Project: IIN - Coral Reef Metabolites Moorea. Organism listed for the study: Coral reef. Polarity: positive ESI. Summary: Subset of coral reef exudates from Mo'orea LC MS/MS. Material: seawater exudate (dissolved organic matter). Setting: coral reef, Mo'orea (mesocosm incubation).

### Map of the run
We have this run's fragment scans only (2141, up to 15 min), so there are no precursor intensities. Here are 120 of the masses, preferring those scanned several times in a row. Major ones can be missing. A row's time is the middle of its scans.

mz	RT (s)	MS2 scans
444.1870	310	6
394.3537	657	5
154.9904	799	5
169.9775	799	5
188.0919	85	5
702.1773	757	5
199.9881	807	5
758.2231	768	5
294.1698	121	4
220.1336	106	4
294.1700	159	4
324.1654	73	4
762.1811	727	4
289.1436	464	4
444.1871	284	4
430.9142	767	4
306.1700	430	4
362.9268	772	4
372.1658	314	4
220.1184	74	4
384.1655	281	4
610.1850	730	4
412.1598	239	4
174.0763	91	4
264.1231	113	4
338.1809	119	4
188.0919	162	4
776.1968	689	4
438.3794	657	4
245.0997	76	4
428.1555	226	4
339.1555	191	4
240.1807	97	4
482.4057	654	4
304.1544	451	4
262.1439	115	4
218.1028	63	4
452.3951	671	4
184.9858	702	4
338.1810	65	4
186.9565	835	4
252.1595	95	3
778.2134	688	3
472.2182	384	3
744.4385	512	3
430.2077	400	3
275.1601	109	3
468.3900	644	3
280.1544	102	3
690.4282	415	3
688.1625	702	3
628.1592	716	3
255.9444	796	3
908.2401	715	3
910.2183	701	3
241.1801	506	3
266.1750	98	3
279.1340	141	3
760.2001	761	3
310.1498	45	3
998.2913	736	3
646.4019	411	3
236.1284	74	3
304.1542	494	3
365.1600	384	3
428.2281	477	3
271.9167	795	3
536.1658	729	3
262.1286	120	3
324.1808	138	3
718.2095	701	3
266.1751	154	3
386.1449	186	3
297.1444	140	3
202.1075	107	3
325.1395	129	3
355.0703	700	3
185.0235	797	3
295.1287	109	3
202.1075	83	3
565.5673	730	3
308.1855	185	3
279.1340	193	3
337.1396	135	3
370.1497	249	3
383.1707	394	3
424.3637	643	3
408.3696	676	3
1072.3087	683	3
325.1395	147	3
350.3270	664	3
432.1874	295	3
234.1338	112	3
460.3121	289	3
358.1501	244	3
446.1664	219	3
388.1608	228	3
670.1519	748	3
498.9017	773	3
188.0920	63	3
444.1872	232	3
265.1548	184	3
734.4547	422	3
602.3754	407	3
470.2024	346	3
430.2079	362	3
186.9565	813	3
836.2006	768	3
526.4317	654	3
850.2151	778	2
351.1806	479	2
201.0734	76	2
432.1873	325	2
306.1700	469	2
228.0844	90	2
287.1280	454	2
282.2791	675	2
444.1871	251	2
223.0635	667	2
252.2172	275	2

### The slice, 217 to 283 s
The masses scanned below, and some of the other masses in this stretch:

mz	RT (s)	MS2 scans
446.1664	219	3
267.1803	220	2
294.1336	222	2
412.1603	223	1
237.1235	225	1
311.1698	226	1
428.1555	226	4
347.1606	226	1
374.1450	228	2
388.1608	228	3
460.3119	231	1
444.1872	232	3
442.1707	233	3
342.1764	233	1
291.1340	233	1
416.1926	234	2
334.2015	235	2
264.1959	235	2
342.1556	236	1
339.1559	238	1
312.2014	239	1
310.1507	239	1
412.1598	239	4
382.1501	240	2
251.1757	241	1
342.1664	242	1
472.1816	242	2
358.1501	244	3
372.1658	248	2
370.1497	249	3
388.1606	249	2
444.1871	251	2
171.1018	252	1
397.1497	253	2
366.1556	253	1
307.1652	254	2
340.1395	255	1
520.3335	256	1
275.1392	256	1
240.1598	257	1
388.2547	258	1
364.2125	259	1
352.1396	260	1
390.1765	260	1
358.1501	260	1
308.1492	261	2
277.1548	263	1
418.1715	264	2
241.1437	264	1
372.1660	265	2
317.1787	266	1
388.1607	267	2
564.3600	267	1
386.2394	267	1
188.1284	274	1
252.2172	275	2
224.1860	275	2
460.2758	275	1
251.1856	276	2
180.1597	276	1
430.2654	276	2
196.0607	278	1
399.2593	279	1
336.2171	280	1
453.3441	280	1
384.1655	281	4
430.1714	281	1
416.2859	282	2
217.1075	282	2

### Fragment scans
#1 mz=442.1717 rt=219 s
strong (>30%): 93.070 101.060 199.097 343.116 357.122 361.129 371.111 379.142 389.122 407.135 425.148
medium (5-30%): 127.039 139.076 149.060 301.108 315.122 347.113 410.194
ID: Tentative composition C20H28NO10+. Confidence 0.74.
Annotated peaks: 407.135: C20H23O9+; 361.129: C19H21O7+; 357.122: C19H19NO6+•; 347.113: C18H19O7+; 301.108: C17H17O5+; 199.097: C10H15O4+; 149.060: C9H9O2+; 139.076: C8H11O2+; 127.039: C6H7O3+; 101.060: C5H9O2+; 93.070: C7H9+

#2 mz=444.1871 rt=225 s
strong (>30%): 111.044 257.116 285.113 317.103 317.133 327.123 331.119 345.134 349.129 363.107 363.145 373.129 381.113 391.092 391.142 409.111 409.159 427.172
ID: The ion is C20H30NO10+. A better scan would help confirm this. Confidence 0.96.
Annotated peaks: 373.129: C20H21O7+; 363.145: C19H23O7+; 363.107: C18H19O8+; 349.129: C18H21O7+; 345.134: C19H21O6+; 331.119: C18H19O6+; 327.123: C19H19O5+; 317.103: C17H17O6+; 285.113: C17H17O4+; 111.044: C6H7O2+

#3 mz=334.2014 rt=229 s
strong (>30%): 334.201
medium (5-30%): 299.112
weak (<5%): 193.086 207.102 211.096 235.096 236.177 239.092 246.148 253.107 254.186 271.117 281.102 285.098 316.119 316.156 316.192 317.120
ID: Likely formula C19H27NO4 ([M+H]+, ion C19H28NO4+). Confidence 0.72.
Annotated peaks: 334.201: C19H28NO4+ precursor; 316.192: C19H26NO3+; 246.148: C15H20NO2+; 236.177: C15H24O2+•; 235.096: C13H15O4+; 211.096: C11H15O4+; 207.102: C12H15O3+; 193.086: C11H13O3+

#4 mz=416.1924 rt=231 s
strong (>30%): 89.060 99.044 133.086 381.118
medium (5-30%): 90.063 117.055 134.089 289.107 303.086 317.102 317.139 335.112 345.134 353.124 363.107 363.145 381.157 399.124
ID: Likely formula C19H26O9 ([M+NH4]+, ion C19H30NO9+). A better scan would help confirm this. Confidence 0.87.
Annotated peaks: 363.145: C19H23O7+; 353.124: C17H21O8+; 345.134: C19H21O6+; 335.112: C17H19O7+; 317.139: C18H21O5+; 317.102: C17H17O6+; 303.086: C16H15O6+; 289.107: C16H17O5+; 133.086: C6H13O3+; 117.055: C5H9O3+; 99.044: C5H7O2+; 89.060: C4H9O2+

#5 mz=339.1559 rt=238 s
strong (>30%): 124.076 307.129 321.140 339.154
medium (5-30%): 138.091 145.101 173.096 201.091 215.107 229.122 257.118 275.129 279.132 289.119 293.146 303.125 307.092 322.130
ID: Tentative composition C16H23N2O6+. Confidence 0.65.
Annotated peaks: 339.154: C16H23N2O6+ precursor; 307.129: C15H19N2O5+; 289.119: C15H17N2O4+; 229.122: C15H17O2+; 215.107: C14H15O2+; 201.091: C13H13O2+; 173.096: C12H13O+; 145.101: C11H13+; 138.091: C8H12NO+; 124.076: C7H10NO+

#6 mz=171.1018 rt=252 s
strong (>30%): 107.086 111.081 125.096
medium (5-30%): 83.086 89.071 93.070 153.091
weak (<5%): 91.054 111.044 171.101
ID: Likely formula C9H14O3 ([M+H]+, ion C9H15O3+). Confidence 0.88.
Annotated peaks: 171.101: C9H15O3+ precursor; 153.091: C9H13O2+; 125.096: C8H13O+; 111.081: C7H11O+; 107.086: C8H11+; 93.070: C7H9+; 83.086: C6H11+

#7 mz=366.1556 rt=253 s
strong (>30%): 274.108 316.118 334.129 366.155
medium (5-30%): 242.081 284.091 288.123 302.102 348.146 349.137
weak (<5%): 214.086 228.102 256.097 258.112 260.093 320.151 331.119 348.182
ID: The ion is C18H24NO7+. Confidence 1.00.
Annotated peaks: 366.155: C18H24NO7+ precursor; 334.129: C17H20NO6+; 331.119: C18H19O6+; 316.118: C17H18NO5+; 302.102: C16H16NO5+; 288.123: C16H18NO4+; 274.108: C15H16NO4+; 260.093: C14H14NO4+; 258.112: C15H16NO3+; 256.097: C15H14NO3+

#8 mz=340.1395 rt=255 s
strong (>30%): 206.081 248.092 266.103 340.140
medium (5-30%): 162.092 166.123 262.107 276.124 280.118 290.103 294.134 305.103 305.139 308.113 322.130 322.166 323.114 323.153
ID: The ion is C16H22NO7+. Confidence 1.00.
Annotated peaks: 340.140: C16H22NO7+ precursor; 323.114: C16H19O7+; 322.130: C16H20NO6+; 308.113: C15H18NO6+; 305.103: C16H17O6+; 294.134: C15H20NO5+; 290.103: C15H16NO5+; 280.118: C14H18NO5+; 276.124: C15H18NO4+; 266.103: C13H16NO5+; 262.107: C14H16NO4+; 248.092: C13H14NO4+; 206.081: C11H12NO3+; 166.123: C10H16NO+; 162.092: C10H12NO+

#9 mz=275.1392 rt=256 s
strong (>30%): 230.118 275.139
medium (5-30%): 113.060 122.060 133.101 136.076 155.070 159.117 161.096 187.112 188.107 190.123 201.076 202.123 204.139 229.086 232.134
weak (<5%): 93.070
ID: The ion is C15H19N2O3+. Confidence 1.00.
Annotated peaks: 275.139: C15H19N2O3+ precursor; 232.134: C14H18NO2+; 230.118: C14H16NO2+; 229.086: C14H13O3+; 204.139: C13H18NO+; 202.123: C13H16NO+; 190.123: C12H16NO+; 188.107: C12H14NO+; 187.112: C13H15O+; 161.096: C11H13O+; 159.117: C12H15+; 155.070: C8H11O3+; 136.076: C8H10NO+; 133.101: C10H13+; 122.060: C7H8NO+; 113.060: C6H9O2+; 93.070: C7H9+

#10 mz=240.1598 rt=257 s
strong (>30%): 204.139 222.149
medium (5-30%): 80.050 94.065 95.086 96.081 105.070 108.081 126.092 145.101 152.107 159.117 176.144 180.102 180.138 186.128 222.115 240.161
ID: The ion is C13H22NO3+. Confidence 1.00.
Annotated peaks: 240.161: C13H22NO3+ precursor; 222.149: C13H20NO2+; 204.139: C13H18NO+; 186.128: C13H16N+; 180.138: C11H18NO+; 180.102: C10H14NO2+; 176.144: C12H18N+; 159.117: C12H15+; 152.107: C9H14NO+; 145.101: C11H13+; 126.092: C7H12NO+; 108.081: C7H10N+; 105.070: C8H9+; 96.081: C6H10N+; 95.086: C7H11+; 94.065: C6H8N+; 80.050: C5H6N+

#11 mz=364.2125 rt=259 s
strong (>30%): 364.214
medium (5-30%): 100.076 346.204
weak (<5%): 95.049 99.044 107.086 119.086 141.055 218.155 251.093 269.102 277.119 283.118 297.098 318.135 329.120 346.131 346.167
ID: The ion is C20H30NO5+. Confidence 0.97.
Annotated peaks: 364.214: C20H30NO5+ precursor; 218.155: C14H20NO+; 141.055: C7H9O3+; 119.086: C9H11+; 107.086: C8H11+; 100.076: C5H10NO+; 99.044: C5H7O2+; 95.049: C6H7O+

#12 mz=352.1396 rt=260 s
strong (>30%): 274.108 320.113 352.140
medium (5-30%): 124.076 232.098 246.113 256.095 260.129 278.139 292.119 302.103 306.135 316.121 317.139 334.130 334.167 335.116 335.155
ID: The ion is C17H22NO7+. Confidence 0.99.
Annotated peaks: 352.140: C17H22NO7+ precursor; 334.130: C17H20NO6+; 320.113: C16H18NO6+; 302.103: C16H16NO5+; 292.119: C15H18NO5+; 278.139: C15H20NO4+; 274.108: C15H16NO4+; 260.129: C15H18NO3+; 246.113: C14H16NO3+; 232.098: C13H14NO3+; 124.076: C7H10NO+

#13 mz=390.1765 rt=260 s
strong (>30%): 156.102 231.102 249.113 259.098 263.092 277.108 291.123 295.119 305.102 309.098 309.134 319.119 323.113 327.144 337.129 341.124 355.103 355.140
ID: The ion is C17H28NO9+. Confidence 0.99.
Annotated peaks: 355.140: C17H23O8+; 341.124: C16H21O8+; 337.129: C17H21O7+; 327.144: C16H23O7+; 323.113: C16H19O7+; 319.119: C17H19O6+; 309.134: C16H21O6+; 309.098: C15H17O7+; 305.102: C16H17O6+; 295.119: C15H19O6+; 291.123: C16H19O5+; 277.108: C15H17O5+; 263.092: C14H15O5+; 259.098: C15H15O4+; 249.113: C14H17O4+; 231.102: C14H15O3+; 156.102: C8H14NO2+

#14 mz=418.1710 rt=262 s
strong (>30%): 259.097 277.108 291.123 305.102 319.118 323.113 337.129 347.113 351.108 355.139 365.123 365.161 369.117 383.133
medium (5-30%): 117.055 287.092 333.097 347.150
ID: Likely formula C18H24O10 ([M+NH4]+, ion C18H28NO10+). Confidence 0.94.
Annotated peaks: 383.133: C18H23O9+; 365.123: C18H21O8+; 355.139: C17H23O8+; 351.108: C17H19O8+; 347.113: C18H19O7+; 337.129: C17H21O7+; 333.097: C17H17O7+; 323.113: C16H19O7+; 319.118: C17H19O6+; 305.102: C16H17O6+; 291.123: C16H19O5+; 287.092: C16H15O5+; 277.108: C15H17O5+; 259.097: C15H15O4+; 117.055: C5H9O3+

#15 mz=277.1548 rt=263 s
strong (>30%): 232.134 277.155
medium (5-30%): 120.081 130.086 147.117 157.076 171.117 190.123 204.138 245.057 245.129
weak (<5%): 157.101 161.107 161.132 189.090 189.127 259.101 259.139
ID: The ion is C15H21N2O3+. Confidence 0.98.
Annotated peaks: 277.155: C15H21N2O3+ precursor; 245.129: C14H17N2O2+; 232.134: C14H18NO2+; 204.138: C13H18NO+; 190.123: C12H16NO+; 189.127: C13H17O+; 189.090: C12H13O2+; 171.117: C13H15+; 161.132: C12H17+; 161.107: C10H13N2+; 157.101: C12H13+; 157.076: C10H9N2+; 147.117: C11H15+; 130.086: C6H12NO2+; 120.081: C8H10N+

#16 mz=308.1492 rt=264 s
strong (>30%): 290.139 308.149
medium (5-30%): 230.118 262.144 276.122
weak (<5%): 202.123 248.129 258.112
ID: Likely formula C16H21NO5 ([M+H]+, ion C16H22NO5+). Confidence 0.98.
Annotated peaks: 308.149: C16H22NO5+ precursor; 290.139: C16H20NO4+; 262.144: C15H20NO3+; 258.112: C15H16NO3+; 230.118: C14H16NO2+

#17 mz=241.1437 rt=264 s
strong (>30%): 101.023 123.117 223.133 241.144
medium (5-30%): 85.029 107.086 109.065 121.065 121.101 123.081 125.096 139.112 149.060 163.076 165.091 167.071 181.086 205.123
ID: Likely formula C13H20O4 ([M+H]+, ion C13H21O4+). Confidence 0.95.
Annotated peaks: 241.144: C13H21O4+ precursor; 223.133: C13H19O3+; 205.123: C13H17O2+; 181.086: C10H13O3+; 167.071: C9H11O3+; 165.091: C10H13O2+; 163.076: C10H11O2+; 139.112: C9H15O+; 125.096: C8H13O+; 123.117: C9H15+; 123.081: C8H11O+; 121.101: C9H13+; 121.065: C8H9O+; 109.065: C7H9O+; 107.086: C8H11+; 101.023: C4H5O3+; 85.029: C4H5O2+

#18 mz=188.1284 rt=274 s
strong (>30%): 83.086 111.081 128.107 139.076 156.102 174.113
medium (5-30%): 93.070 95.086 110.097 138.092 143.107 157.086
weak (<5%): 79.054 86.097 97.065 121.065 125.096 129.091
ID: Likely formula C9H17NO3 ([M+H]+, ion C9H18NO3+). Confidence 0.93. Class: Fatty Acyls.
Annotated peaks: 174.113: C8H16NO3+; 157.086: C8H13O3+; 156.102: C8H14NO2+; 143.107: C8H15O2+; 139.076: C8H11O2+; 138.092: C8H12NO+; 129.091: C7H13O2+; 128.107: C7H14NO+; 121.065: C8H9O+; 111.081: C7H11O+; 110.097: C7H12N+; 95.086: C7H11+; 93.070: C7H9+; 86.097: C5H12N+; 83.086: C6H11+
Possible structures for C9H17NO3 [M+H]+ (probability): 35% methyl 8-amino-8-oxooctanoate, COC(=O)CCCCCCC(N)=O; 4% 9-amino-9-oxononanoic acid, NC(=O)CCCCCCCC(=O)O; 61% other

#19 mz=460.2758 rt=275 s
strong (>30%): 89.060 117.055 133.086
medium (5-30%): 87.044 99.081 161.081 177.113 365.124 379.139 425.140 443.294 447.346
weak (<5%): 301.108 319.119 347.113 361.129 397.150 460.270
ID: Likely formula C19H38O11 ([M+NH4]+, ion C19H42NO11+). Confidence 0.98. Class: Carboxylic acids and derivatives.
Annotated peaks: 177.113: C8H17O4+; 161.081: C7H13O4+; 133.086: C6H13O3+; 117.055: C5H9O3+; 99.081: C6H11O+; 89.060: C4H9O2+; 87.044: C4H7O2+
Possible structures for C19H38O11 [M+NH4]+ (probability): 23% COC(=O)COCCOCCOCCOCCOCCOCCOCCOCCO; 7% O=C(O)CCOCCOCCOCCOCCOCCOCCOCCOCCO; 70% other

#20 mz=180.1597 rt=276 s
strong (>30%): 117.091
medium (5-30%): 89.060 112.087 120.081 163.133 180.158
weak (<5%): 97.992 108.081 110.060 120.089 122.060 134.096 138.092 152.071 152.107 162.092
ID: The ion is C8H22NO3+. Another ion of the same compound would help confirm this. Confidence 0.98.
Annotated peaks: 180.158: C8H22NO3+ precursor; 163.133: C8H19O3+; 117.091: C6H13O2+; 89.060: C4H9O2+

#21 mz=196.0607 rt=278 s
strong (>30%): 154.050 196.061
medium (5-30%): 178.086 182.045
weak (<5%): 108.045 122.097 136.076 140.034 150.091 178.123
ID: The ion is C9H10NO4+. Confidence 1.00. Class: Pyridines and derivatives.
Annotated peaks: 196.061: C9H10NO4+ precursor; 182.045: C8H8NO4+; 154.050: C7H8NO3+

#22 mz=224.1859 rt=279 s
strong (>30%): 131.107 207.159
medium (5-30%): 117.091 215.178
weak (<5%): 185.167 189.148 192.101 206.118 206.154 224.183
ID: Likely formula C10H22O4 ([M+NH4]+, ion C10H26NO4+). Confidence 0.99. Class: Organooxygen compounds.
Annotated peaks: 207.159: C10H23O4+; 131.107: C7H15O2+; 117.091: C6H13O2+
Possible structures for C10H22O4 [M+NH4]+ (probability): 20% COCC(C)OCC(C)OCC(C)O; 5% 1-[1-(2-methoxypropoxy)propan-2-yloxy]propan-2-ol, COC(C)COCC(C)OCC(C)O; 4% 3-[3-(3-methoxypropoxy)propoxy]propan-1-ol, COCCCOCCCOCCCO; 4% 1-[2-(2-methoxypropoxy)propoxy]propan-2-ol, COC(C)COC(C)COCC(C)O; 67% other

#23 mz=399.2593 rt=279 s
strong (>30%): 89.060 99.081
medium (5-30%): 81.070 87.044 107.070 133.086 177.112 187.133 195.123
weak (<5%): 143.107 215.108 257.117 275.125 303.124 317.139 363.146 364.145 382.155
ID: Likely formula C18H38O9 ([M+H]+, ion C18H39O9+). Confidence 0.93.
Annotated peaks: 195.123: C8H19O5+; 187.133: C10H19O3+; 177.112: C8H17O4+; 143.107: C8H15O2+; 133.086: C6H13O3+; 107.070: C4H11O3+; 99.081: C6H11O+; 89.060: C4H9O2+; 87.044: C4H7O2+; 81.070: C6H9+

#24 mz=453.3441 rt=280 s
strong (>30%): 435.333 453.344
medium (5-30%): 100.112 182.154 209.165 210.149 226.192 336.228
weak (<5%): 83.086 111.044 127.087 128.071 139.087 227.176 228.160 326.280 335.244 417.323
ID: The ion is C24H45N4O4+. Confidence 1.00. Class: Lactams.
Annotated peaks: 453.344: C24H45N4O4+ precursor; 435.333: C24H43N4O3+; 417.323: C24H41N4O2+; 336.228: C18H30N3O3+; 335.244: C18H31N4O2+; 326.280: C18H36N3O2+; 228.160: C12H22NO3+; 227.176: C12H23N2O2+; 226.192: C12H24N3O+; 210.149: C12H20NO2+; 209.165: C12H21N2O+; 182.154: C11H20NO+; 139.087: C7H11N2O+; 128.071: C6H10NO2+; 127.087: C6H11N2O+; 111.044: C6H7O2+; 100.112: C6H14N+; 83.086: C6H11+

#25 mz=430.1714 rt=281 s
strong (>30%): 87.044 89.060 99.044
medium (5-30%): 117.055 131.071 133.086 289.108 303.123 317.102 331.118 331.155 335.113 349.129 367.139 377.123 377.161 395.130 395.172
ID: Likely formula C19H24O10 ([M+NH4]+, ion C19H28NO10+). Confidence 0.98.
Annotated peaks: 377.123: C19H21O8+; 367.139: C18H23O8+; 349.129: C18H21O7+; 335.113: C17H19O7+; 331.118: C18H19O6+; 317.102: C17H17O6+; 303.123: C17H19O5+; 289.108: C16H17O5+; 133.086: C6H13O3+; 131.071: C6H11O3+; 117.055: C5H9O3+; 99.044: C5H7O2+; 89.060: C4H9O2+; 87.044: C4H7O2+

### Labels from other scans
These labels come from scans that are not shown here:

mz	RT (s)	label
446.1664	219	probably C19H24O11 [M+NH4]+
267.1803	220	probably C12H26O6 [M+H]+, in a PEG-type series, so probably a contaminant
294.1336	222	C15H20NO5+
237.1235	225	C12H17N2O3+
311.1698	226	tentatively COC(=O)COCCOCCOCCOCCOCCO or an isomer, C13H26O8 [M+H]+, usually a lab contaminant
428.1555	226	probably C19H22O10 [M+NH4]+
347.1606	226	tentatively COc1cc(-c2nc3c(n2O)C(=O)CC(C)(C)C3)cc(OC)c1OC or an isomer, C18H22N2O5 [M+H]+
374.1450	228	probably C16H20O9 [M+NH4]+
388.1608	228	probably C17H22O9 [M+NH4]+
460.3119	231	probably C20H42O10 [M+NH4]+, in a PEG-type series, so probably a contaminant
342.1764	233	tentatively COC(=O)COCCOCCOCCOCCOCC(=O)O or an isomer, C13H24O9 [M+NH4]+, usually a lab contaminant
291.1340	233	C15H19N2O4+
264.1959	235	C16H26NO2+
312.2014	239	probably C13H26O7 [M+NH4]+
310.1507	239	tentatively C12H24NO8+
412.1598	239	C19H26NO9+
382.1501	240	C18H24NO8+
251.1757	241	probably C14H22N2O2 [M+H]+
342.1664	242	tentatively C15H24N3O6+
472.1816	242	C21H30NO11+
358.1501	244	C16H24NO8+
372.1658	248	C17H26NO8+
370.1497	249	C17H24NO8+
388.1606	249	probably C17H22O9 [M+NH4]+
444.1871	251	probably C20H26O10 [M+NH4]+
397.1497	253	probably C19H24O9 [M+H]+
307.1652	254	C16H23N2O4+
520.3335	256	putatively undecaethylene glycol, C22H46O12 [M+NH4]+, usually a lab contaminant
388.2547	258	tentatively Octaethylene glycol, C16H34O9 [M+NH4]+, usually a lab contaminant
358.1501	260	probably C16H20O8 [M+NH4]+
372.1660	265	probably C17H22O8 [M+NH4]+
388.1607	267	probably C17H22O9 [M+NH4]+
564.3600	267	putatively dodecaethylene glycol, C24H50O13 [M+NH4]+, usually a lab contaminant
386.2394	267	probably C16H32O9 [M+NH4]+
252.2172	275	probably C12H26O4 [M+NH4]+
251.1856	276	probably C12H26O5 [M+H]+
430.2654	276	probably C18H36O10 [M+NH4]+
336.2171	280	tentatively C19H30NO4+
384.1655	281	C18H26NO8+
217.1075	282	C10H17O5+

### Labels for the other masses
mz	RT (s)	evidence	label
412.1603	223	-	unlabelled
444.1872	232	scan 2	probably C20H30NO10+
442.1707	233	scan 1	tentatively C20H28NO10+
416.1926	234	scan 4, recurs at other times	probably C19H26O9 [M+NH4]+ (perhaps background, or a peak's tail)
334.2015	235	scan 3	probably C19H27NO4 [M+H]+
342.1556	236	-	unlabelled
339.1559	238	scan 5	tentatively C16H23N2O6+
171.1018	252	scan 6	probably C9H14O3 [M+H]+
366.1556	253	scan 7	C18H24NO7+
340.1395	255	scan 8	C16H22NO7+
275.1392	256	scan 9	C15H19N2O3+
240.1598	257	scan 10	C13H22NO3+
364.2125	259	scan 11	C20H30NO5+
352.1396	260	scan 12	C17H22NO7+
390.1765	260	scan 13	C17H28NO9+
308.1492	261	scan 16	probably C16H21NO5 [M+H]+
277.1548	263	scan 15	C15H21N2O3+
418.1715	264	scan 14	probably C18H24O10 [M+NH4]+
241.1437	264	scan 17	probably C13H20O4 [M+H]+
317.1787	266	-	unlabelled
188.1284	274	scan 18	probably C9H17NO3 [M+H]+
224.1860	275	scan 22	probably C10H22O4 [M+NH4]+
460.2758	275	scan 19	probably C19H38O11 [M+NH4]+, in a PEG-type series, so probably a contaminant
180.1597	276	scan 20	probably C8H22NO3+
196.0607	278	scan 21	C9H10NO4+
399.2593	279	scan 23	probably C18H38O9 [M+H]+, in a PEG-type series, so probably a contaminant
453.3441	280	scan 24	C24H45N4O4+
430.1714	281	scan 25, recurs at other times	probably C19H24O10 [M+NH4]+ (perhaps background, or a peak's tail)
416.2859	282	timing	probably [M+NH4]+ of the molecule that gives 399.2593 (C18H38O9), in a PEG-type series, so probably a contaminant

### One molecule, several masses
- At 279 s, 2 masses probably come from one molecule, C18H38O9, in a PEG-type series, so probably a contaminant: 399.2593 [M+H]+ and 416.2859 [M+NH4]+.